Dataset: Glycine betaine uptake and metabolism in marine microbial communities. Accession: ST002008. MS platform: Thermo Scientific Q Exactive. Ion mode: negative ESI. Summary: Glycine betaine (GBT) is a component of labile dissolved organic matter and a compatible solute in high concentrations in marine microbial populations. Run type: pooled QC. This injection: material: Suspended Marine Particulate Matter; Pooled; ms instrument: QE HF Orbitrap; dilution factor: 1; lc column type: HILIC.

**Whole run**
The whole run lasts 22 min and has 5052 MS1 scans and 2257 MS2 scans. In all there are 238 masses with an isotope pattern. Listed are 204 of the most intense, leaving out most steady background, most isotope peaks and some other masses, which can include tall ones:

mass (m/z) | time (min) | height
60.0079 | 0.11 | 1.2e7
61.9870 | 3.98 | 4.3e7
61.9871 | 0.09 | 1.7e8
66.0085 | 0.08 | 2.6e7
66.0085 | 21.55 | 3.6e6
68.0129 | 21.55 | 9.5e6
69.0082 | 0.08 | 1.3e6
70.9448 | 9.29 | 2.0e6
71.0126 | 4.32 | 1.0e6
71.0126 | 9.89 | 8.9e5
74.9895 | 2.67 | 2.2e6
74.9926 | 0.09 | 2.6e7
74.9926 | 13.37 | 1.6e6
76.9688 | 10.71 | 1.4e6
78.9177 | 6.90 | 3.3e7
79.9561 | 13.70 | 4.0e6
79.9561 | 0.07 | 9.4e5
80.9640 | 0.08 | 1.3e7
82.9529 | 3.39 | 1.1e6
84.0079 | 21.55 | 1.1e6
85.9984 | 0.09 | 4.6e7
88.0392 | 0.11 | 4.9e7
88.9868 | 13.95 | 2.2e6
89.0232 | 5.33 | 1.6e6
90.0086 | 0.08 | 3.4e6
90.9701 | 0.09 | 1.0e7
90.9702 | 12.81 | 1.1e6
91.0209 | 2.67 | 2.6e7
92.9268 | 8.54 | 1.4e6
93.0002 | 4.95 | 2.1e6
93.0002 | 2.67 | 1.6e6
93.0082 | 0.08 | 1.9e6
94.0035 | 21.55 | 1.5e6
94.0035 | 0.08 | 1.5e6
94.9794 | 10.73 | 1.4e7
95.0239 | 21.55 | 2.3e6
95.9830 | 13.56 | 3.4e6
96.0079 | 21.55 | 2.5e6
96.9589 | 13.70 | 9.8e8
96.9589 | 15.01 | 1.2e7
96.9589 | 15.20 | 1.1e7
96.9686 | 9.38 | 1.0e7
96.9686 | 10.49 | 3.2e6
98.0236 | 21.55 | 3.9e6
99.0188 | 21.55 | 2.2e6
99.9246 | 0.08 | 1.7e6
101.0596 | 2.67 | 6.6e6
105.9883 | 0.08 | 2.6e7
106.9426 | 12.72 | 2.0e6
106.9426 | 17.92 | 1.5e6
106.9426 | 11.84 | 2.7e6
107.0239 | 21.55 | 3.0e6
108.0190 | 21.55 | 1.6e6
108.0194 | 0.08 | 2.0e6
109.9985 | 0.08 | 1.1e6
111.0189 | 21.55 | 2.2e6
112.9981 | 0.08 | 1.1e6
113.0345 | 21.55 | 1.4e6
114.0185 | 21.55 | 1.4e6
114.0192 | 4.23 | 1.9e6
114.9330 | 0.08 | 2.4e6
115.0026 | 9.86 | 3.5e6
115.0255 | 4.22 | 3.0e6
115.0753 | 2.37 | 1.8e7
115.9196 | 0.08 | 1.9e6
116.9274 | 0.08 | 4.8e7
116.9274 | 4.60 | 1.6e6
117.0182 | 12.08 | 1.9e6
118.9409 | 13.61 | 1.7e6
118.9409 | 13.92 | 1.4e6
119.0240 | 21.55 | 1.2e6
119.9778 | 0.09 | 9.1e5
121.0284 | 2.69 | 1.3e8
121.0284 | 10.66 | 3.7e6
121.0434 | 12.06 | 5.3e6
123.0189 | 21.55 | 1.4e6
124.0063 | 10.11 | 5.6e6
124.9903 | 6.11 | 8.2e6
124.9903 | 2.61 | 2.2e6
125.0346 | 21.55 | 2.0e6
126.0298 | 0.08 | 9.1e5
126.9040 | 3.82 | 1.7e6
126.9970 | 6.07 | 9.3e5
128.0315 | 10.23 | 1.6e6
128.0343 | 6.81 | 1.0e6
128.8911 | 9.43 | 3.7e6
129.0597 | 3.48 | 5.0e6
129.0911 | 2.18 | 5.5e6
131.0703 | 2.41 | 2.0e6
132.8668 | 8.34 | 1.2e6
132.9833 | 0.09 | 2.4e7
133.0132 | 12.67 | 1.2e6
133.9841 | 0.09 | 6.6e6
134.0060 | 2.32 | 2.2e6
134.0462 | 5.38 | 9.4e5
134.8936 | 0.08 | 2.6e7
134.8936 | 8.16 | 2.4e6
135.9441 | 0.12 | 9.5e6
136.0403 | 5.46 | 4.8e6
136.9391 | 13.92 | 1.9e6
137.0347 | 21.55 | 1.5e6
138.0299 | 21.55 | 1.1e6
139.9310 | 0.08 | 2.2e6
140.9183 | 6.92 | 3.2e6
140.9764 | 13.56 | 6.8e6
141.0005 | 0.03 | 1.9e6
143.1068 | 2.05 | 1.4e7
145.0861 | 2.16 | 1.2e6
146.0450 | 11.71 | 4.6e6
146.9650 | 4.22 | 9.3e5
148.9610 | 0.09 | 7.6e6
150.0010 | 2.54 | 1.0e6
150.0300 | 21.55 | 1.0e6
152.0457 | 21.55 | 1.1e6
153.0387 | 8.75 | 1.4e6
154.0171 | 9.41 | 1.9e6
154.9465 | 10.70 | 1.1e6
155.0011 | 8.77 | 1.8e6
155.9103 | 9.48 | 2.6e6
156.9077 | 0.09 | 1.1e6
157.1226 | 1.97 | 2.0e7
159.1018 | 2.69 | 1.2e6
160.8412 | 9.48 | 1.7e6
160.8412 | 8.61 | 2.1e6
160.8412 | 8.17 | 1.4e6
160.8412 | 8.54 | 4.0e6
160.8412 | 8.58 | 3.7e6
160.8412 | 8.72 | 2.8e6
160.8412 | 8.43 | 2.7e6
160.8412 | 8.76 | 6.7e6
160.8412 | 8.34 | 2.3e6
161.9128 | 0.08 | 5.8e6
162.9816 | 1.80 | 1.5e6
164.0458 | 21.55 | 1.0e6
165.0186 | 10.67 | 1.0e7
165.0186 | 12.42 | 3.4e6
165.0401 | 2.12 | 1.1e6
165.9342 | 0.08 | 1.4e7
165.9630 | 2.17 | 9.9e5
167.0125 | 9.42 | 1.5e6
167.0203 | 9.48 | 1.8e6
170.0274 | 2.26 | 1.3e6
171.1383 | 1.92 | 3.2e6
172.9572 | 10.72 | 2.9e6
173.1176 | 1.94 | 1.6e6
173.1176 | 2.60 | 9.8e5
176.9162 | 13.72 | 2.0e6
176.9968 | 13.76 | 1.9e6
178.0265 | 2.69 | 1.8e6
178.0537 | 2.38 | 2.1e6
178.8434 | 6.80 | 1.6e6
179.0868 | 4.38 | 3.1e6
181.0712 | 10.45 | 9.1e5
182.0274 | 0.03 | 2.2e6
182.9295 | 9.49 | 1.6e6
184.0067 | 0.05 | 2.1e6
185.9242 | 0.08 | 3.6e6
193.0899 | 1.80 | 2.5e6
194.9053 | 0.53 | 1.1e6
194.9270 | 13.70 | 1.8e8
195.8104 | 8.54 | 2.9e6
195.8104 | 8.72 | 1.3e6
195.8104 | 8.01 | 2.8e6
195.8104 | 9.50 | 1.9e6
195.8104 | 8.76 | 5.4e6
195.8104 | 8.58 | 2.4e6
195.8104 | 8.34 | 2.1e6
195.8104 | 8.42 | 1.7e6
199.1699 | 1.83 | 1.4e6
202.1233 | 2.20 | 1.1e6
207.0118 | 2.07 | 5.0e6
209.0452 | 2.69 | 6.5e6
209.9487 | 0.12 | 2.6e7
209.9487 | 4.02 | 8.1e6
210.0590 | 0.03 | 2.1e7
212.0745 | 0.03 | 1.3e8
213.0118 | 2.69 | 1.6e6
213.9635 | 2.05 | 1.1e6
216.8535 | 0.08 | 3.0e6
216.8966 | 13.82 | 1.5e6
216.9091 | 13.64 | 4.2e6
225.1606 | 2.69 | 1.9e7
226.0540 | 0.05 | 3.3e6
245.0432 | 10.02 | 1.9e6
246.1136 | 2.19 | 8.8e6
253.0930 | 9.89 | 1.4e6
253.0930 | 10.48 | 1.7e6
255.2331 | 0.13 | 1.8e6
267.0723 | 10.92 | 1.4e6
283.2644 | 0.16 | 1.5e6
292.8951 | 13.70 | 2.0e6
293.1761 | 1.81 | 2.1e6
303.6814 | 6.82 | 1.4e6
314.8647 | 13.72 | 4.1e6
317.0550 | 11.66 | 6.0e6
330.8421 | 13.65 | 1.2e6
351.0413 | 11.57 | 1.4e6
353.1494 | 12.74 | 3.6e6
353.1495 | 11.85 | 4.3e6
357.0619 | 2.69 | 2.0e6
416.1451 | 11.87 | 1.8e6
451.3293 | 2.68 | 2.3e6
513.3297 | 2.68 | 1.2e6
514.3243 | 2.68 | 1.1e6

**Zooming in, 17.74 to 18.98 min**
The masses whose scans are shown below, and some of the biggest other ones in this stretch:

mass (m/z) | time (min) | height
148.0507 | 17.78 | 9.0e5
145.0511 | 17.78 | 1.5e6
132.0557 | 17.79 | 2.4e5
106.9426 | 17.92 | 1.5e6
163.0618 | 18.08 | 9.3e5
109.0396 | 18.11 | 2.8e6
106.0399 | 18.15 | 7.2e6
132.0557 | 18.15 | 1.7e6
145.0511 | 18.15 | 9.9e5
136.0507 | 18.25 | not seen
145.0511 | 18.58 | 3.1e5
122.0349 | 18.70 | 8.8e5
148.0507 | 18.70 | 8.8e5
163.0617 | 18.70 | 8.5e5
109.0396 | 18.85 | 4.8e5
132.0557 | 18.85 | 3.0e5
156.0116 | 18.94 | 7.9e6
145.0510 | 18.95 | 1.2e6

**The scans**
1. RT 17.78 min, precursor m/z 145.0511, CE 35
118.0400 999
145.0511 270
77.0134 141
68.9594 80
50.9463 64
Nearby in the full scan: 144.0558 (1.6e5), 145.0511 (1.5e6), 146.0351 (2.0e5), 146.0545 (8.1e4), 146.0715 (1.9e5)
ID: C7H5N4-; most likely C7H6N4 as [M-H]-. No structure assigned. Estimated probability 0.93.
Peak assignments:
  77.0134 C4HN2- (loss of C3H4N2)
  118.0400 C6H4N3- (loss of HCN)
  145.0511 C7H5N4- precursor

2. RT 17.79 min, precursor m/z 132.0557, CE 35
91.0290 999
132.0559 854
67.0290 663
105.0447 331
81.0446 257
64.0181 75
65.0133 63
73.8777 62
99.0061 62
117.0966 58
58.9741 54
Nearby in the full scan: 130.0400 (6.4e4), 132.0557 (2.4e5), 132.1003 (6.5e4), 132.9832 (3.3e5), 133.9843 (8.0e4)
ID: Tentative composition C7H6N3-. This spectrum alone may not be enough to confirm it. Estimated probability 0.63.
Peak assignments:
  64.0181 C4H2N- (loss of C3H4N2)
  65.0133 C3HN2- (loss of C4H5N)
  67.0290 C3H3N2- (loss of C4H3N)
  91.0290 C5H3N2- (loss of C2H3N)
  105.0447 C6H5N2- (loss of HCN)
  132.0559 C7H6N3- precursor

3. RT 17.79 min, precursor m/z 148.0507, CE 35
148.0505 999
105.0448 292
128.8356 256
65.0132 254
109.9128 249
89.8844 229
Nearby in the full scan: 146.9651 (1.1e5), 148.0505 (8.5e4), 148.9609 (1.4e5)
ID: C7H6N3O-; most likely C7H7N3O as [M-H]-. No structure assigned.

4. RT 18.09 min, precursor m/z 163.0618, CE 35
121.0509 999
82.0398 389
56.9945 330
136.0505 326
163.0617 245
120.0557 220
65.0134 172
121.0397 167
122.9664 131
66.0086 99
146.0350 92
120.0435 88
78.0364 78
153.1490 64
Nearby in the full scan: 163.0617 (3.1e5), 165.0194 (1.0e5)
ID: Composition C7H7N4O-; not identified further. This ion alone may not settle the call. Estimated probability 0.93.
Peak assignments:
  65.0134 C3HN2- (loss of C4H6N2O)
  82.0398 C3H4N3- (loss of C4H3NO)
  120.0557 C6H6N3- (loss of HNCO)
  121.0397 C6H5N2O- (loss of CH2N2)
  121.0509 C5H5N4- (loss of C2H2O)
  136.0505 C6H6N3O- (loss of HCN)
  146.0350 C7H4N3O- (loss of NH3)
  163.0617 C7H7N4O- precursor

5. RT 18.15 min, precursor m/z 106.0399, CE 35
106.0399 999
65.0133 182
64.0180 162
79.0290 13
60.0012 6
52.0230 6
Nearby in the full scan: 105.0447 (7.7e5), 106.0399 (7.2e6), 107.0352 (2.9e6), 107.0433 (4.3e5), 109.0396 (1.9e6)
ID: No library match. No formula scored well.

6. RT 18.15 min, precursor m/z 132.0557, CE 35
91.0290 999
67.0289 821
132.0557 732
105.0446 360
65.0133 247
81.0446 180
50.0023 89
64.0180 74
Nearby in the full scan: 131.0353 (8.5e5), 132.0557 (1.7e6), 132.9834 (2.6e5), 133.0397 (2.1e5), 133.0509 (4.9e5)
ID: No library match. Tentative formulas, best first: C7H6N3-, score 0.90. If right, neutral C7H7N3, [M-H]-. Under C7H6N3-: fragment formulas: 105.0446 C6H5N2-, 91.0290 C5H3N2-, 67.0289 C3H3N2-, 65.0133 C3HN2-, 64.0180 C4H2N-, 50.0023 C3N-. Precursor loses HCN to 105.0446.

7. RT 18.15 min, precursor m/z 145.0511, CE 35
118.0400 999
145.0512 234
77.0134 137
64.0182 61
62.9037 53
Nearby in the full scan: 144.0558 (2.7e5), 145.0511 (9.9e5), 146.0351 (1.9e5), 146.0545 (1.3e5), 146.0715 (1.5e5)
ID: C7H5N4-; most likely C7H6N4 as [M-H]-. No structure assigned. Estimated probability 0.99.
Peak assignments:
  64.0182 C4H2N- (loss of C3H3N3)
  77.0134 C4HN2- (loss of C3H4N2)
  118.0400 C6H4N3- (loss of HCN)
  145.0512 C7H5N4- precursor

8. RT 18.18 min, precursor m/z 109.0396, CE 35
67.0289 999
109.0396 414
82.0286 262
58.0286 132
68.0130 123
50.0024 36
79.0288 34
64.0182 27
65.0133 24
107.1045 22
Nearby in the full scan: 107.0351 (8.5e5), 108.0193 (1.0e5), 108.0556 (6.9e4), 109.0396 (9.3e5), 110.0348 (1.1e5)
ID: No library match. No formula scored well. Precursor loses HCN to 82.0286, C2H2O to 67.0289.

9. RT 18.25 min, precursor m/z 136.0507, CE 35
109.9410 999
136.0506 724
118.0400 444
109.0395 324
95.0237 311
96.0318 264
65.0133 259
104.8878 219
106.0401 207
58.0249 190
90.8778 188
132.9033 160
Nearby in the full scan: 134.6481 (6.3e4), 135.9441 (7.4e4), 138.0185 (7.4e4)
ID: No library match. No formula scored well. Precursor loses H2O to 118.0400, HCN to 109.0395, CH2O to 106.0401.

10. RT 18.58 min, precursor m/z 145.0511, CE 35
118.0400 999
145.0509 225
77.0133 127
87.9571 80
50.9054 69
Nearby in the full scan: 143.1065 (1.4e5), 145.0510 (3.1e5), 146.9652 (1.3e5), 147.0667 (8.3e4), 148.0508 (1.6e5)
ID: C7H5N4-; most likely C7H6N4 as [M-H]-. No structure assigned. Estimated probability 0.93.
Peak assignments:
  77.0133 C4HN2- (loss of C3H4N2)
  118.0400 C6H4N3- (loss of HCN)
  145.0509 C7H5N4- precursor

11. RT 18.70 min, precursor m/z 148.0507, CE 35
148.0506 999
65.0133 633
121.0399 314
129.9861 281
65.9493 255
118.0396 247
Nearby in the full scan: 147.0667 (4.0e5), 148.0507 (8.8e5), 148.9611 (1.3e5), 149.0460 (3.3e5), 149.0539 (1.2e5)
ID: C7H6N3O-; most likely C7H7N3O as [M-H]-. No structure assigned. Estimated probability 0.90.
Peak assignments:
  65.0133 C3HN2- (loss of C4H5NO)
  118.0396 C6H4N3- (loss of CH2O)
  121.0399 C6H5N2O- (loss of HCN)
  148.0506 C7H6N3O- precursor
Chance of each structure for C7H7N3O [M-H]-:
  5-amino-2-prop-1-en-2-yl-1,3-oxazole-4-carbonitrile, C=C(C)c1nc(C#N)c(N)o1, p=0.14
  5,8-dihydro-3H-pyrido[2,3-d]pyrimidin-4-one, O=c1[nH]cnc2c1CC=CN2, p=0.06
  something else, p=0.80

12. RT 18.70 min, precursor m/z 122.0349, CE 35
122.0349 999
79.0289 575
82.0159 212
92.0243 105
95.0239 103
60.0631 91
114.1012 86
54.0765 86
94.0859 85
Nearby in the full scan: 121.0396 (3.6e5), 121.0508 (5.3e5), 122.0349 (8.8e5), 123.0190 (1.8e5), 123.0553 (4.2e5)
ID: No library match. No formula scored well. Precursor loses HCN to 95.0239, CH2O to 92.0243, HNCO to 79.0289.

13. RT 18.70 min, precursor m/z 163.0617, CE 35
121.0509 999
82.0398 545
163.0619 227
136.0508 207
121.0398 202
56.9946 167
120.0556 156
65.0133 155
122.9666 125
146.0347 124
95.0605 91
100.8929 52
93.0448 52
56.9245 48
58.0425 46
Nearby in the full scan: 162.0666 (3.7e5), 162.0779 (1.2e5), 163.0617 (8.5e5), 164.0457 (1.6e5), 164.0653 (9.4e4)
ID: Tentative composition C7H7N4O-. This spectrum alone may not be enough to confirm it. Estimated probability 0.84.
Peak assignments:
  65.0133 C3HN2- (loss of C4H6N2O)
  82.0398 C3H4N3- (loss of C4H3NO)
  93.0448 C5H5N2- (loss of C2H2N2O)
  95.0605 C5H7N2- (loss of C2N2O)
  120.0556 C6H6N3- (loss of HNCO)
  121.0398 C6H5N2O- (loss of CH2N2)
  121.0509 C5H5N4- (loss of C2H2O)
  136.0508 C6H6N3O- (loss of HCN)
  146.0347 C7H4N3O- (loss of NH3)
  163.0619 C7H7N4O- precursor
Chance of each structure for C7H8N4O [M-H]-:
  2,5-dimethyl-1H-[1,2,4]triazolo[1,5-a]pyrimidin-7-one, Cc1cc(=O)n2[nH]c(C)nc2n1, p=0.07
  N-(4-cyano-1-methylpyrazol-5-yl)acetamide, CC(=O)Nc1c(C#N)cnn1C, p=0.03
  something else, p=0.90

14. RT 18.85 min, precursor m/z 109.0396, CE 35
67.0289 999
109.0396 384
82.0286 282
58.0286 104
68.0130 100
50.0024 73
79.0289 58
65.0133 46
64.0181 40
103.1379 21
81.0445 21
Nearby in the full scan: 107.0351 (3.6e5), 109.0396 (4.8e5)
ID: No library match. No formula scored well. Precursor loses HCN to 82.0286, C2H2O to 67.0289.

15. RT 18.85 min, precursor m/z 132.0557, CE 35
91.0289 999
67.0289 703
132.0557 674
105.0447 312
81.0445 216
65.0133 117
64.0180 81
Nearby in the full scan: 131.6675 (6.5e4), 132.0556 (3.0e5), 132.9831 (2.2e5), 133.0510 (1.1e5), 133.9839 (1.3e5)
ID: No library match. Tentative formulas, best first: C7H6N3-, score 0.86. If right, neutral C7H7N3, [M-H]-. Under C7H6N3-: assigned ions: 105.0447 C6H5N2-, 91.0289 C5H3N2-, 67.0289 C3H3N2-, 65.0133 C3HN2-, 64.0180 C4H2N-. Precursor loses HCN to 105.0447.

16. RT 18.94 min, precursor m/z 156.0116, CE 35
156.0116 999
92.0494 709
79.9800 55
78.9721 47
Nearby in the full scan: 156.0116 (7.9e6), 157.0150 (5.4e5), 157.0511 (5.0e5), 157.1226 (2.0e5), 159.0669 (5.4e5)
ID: Formula C6H7NO2S ([M-H]-), rings plus double bonds: 4. No structure assigned.
Peak assignments:
  92.0494 C6H6N- (loss of O2S)
  156.0116 C6H6NO2S- precursor

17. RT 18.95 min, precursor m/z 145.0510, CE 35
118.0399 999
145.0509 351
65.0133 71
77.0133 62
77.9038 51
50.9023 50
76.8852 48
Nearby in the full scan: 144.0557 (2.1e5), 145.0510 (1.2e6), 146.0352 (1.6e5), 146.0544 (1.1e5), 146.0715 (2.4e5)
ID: Formula only (level 4): C7H6N4, [M-H]-.
Peak assignments:
  65.0133 C3HN2- (loss of C4H4N2)
  77.0133 C4HN2- (loss of C3H4N2)
  118.0399 C6H4N3- (loss of HCN)
  145.0509 C7H5N4- precursor

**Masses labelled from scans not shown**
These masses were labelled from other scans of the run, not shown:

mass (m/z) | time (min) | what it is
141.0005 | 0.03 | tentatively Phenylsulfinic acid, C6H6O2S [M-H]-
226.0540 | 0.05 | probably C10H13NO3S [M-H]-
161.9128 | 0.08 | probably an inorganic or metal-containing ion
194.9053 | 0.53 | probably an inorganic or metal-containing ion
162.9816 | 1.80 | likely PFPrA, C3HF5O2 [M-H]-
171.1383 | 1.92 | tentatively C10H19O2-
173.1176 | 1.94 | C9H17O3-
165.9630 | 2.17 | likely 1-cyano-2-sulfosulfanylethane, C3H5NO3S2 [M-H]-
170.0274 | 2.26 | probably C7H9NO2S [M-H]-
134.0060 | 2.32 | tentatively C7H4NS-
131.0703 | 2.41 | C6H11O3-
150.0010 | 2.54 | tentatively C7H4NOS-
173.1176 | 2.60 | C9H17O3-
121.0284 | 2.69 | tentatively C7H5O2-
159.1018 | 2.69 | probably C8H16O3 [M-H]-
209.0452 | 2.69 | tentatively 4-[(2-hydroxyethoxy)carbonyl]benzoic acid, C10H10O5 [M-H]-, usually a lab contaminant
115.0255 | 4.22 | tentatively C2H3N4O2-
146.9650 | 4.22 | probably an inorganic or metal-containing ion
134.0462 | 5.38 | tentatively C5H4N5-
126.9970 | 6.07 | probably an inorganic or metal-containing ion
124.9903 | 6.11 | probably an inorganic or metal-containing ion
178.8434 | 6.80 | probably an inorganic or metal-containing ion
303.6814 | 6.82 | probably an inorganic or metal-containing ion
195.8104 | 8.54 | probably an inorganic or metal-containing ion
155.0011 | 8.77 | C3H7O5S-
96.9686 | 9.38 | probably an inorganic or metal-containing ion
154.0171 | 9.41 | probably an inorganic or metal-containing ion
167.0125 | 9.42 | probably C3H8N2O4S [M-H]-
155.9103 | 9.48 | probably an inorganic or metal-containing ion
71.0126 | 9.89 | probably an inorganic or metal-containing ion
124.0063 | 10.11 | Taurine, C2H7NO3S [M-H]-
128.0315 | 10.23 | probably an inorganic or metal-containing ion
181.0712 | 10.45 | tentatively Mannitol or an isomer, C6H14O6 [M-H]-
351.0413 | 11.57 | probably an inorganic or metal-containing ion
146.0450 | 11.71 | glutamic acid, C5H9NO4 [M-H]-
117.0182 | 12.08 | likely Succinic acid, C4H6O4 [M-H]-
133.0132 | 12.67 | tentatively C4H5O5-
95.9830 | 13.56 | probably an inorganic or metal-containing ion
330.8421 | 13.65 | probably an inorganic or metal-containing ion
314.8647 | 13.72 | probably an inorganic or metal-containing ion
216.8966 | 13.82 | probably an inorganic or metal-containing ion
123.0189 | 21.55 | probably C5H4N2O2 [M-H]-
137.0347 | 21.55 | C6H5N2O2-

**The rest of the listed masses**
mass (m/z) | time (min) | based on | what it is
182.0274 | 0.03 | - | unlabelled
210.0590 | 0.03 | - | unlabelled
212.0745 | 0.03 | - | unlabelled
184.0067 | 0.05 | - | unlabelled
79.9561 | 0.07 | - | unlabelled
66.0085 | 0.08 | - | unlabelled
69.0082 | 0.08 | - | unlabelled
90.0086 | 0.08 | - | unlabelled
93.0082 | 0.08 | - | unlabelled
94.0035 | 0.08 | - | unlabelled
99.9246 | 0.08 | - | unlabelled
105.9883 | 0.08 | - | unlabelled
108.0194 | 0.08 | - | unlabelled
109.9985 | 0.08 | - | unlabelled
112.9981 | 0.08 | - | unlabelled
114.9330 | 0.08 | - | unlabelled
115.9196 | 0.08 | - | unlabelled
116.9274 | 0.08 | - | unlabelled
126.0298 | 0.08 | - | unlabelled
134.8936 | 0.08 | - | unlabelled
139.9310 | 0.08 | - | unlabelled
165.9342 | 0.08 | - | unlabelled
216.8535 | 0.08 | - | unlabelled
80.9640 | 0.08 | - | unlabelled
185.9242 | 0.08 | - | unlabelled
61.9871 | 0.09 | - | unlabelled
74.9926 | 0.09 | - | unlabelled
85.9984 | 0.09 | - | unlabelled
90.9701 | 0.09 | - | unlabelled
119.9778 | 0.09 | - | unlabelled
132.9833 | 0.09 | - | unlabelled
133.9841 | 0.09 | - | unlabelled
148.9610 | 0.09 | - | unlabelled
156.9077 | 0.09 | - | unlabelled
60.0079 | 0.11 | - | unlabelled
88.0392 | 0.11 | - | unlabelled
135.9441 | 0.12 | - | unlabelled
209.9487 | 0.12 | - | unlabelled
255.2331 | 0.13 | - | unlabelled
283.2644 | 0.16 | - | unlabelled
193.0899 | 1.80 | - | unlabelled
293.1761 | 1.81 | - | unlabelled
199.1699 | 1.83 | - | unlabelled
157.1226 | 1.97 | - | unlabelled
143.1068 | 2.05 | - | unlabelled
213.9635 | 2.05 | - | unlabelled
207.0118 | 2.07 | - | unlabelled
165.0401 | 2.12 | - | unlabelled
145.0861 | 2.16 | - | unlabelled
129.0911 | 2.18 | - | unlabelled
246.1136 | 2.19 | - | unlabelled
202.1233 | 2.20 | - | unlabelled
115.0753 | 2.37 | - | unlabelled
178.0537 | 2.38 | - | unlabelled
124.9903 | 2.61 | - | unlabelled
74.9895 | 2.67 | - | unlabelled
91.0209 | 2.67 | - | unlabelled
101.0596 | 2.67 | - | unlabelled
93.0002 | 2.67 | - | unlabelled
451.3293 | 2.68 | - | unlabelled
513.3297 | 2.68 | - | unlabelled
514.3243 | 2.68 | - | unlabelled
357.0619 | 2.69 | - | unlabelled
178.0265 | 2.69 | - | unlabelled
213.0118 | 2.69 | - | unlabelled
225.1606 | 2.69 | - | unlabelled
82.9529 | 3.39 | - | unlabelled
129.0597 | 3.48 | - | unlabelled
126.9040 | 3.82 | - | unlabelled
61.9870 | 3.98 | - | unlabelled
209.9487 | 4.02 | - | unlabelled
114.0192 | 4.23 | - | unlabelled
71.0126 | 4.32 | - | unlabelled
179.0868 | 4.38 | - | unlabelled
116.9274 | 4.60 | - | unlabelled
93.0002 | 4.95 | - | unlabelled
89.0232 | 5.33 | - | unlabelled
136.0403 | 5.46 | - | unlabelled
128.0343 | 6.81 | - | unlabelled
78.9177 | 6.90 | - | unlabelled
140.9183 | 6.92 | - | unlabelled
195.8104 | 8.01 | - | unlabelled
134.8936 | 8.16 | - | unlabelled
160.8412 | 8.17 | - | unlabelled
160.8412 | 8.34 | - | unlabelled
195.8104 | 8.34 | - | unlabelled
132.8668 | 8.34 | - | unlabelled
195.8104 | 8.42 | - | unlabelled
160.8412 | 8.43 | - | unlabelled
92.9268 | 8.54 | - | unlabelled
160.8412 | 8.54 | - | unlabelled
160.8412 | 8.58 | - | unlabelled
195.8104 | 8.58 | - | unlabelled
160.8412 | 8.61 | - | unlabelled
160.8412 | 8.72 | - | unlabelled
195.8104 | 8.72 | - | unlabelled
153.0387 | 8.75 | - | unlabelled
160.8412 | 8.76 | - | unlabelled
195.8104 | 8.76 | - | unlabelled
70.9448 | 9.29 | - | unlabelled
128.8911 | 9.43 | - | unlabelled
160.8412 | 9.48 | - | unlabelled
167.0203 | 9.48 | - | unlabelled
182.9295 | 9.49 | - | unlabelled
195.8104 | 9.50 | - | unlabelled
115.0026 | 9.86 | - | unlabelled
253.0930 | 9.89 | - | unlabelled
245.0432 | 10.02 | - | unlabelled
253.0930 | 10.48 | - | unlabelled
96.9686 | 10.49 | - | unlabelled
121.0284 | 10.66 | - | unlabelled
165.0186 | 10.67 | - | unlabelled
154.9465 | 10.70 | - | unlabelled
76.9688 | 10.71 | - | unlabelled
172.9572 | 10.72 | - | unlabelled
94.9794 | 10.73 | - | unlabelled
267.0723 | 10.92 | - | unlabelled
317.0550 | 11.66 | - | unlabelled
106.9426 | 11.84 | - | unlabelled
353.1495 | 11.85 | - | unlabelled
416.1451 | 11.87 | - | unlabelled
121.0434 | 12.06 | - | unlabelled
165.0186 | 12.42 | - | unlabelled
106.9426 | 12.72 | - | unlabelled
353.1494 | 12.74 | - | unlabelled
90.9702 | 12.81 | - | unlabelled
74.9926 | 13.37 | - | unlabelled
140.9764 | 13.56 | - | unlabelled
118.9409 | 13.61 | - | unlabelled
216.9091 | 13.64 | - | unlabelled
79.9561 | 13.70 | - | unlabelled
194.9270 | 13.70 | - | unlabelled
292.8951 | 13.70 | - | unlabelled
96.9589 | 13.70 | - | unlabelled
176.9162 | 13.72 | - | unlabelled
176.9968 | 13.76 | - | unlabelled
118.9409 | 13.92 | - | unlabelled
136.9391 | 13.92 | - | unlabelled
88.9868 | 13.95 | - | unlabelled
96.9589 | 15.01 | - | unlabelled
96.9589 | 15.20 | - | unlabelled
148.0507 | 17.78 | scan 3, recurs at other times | probably C7H7N3O [M-H]- (perhaps background, or a peak's tail)
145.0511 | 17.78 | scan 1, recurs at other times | probably C7H6N4 [M-H]- (perhaps background, or a peak's tail)
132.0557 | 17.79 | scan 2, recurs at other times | tentatively C7H6N3- (perhaps background, or a peak's tail)
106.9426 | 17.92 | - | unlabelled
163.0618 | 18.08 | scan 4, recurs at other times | probably C7H7N4O- (perhaps background, or a peak's tail)
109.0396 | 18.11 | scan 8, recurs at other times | unlabelled (perhaps background, or a peak's tail)
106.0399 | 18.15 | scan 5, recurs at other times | unlabelled (perhaps background, or a peak's tail)
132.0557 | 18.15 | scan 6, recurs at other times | unlabelled (perhaps background, or a peak's tail)
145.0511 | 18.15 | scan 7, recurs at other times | probably C7H6N4 [M-H]- (perhaps background, or a peak's tail)
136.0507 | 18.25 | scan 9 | unlabelled
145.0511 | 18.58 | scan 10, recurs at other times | probably C7H6N4 [M-H]- (perhaps background, or a peak's tail)
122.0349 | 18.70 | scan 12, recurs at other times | unlabelled (perhaps background, or a peak's tail)
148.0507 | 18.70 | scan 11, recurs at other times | probably C7H7N3O [M-H]- (perhaps background, or a peak's tail)
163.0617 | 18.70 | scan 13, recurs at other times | tentatively C7H7N4O- (perhaps background, or a peak's tail)
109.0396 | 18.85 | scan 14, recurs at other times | unlabelled (perhaps background, or a peak's tail)
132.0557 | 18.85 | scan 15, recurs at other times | unlabelled (perhaps background, or a peak's tail)
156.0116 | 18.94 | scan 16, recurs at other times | probably C6H7NO2S [M-H]- (perhaps background, or a peak's tail)
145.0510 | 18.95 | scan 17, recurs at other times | probably C7H6N4 [M-H]- (perhaps background, or a peak's tail)
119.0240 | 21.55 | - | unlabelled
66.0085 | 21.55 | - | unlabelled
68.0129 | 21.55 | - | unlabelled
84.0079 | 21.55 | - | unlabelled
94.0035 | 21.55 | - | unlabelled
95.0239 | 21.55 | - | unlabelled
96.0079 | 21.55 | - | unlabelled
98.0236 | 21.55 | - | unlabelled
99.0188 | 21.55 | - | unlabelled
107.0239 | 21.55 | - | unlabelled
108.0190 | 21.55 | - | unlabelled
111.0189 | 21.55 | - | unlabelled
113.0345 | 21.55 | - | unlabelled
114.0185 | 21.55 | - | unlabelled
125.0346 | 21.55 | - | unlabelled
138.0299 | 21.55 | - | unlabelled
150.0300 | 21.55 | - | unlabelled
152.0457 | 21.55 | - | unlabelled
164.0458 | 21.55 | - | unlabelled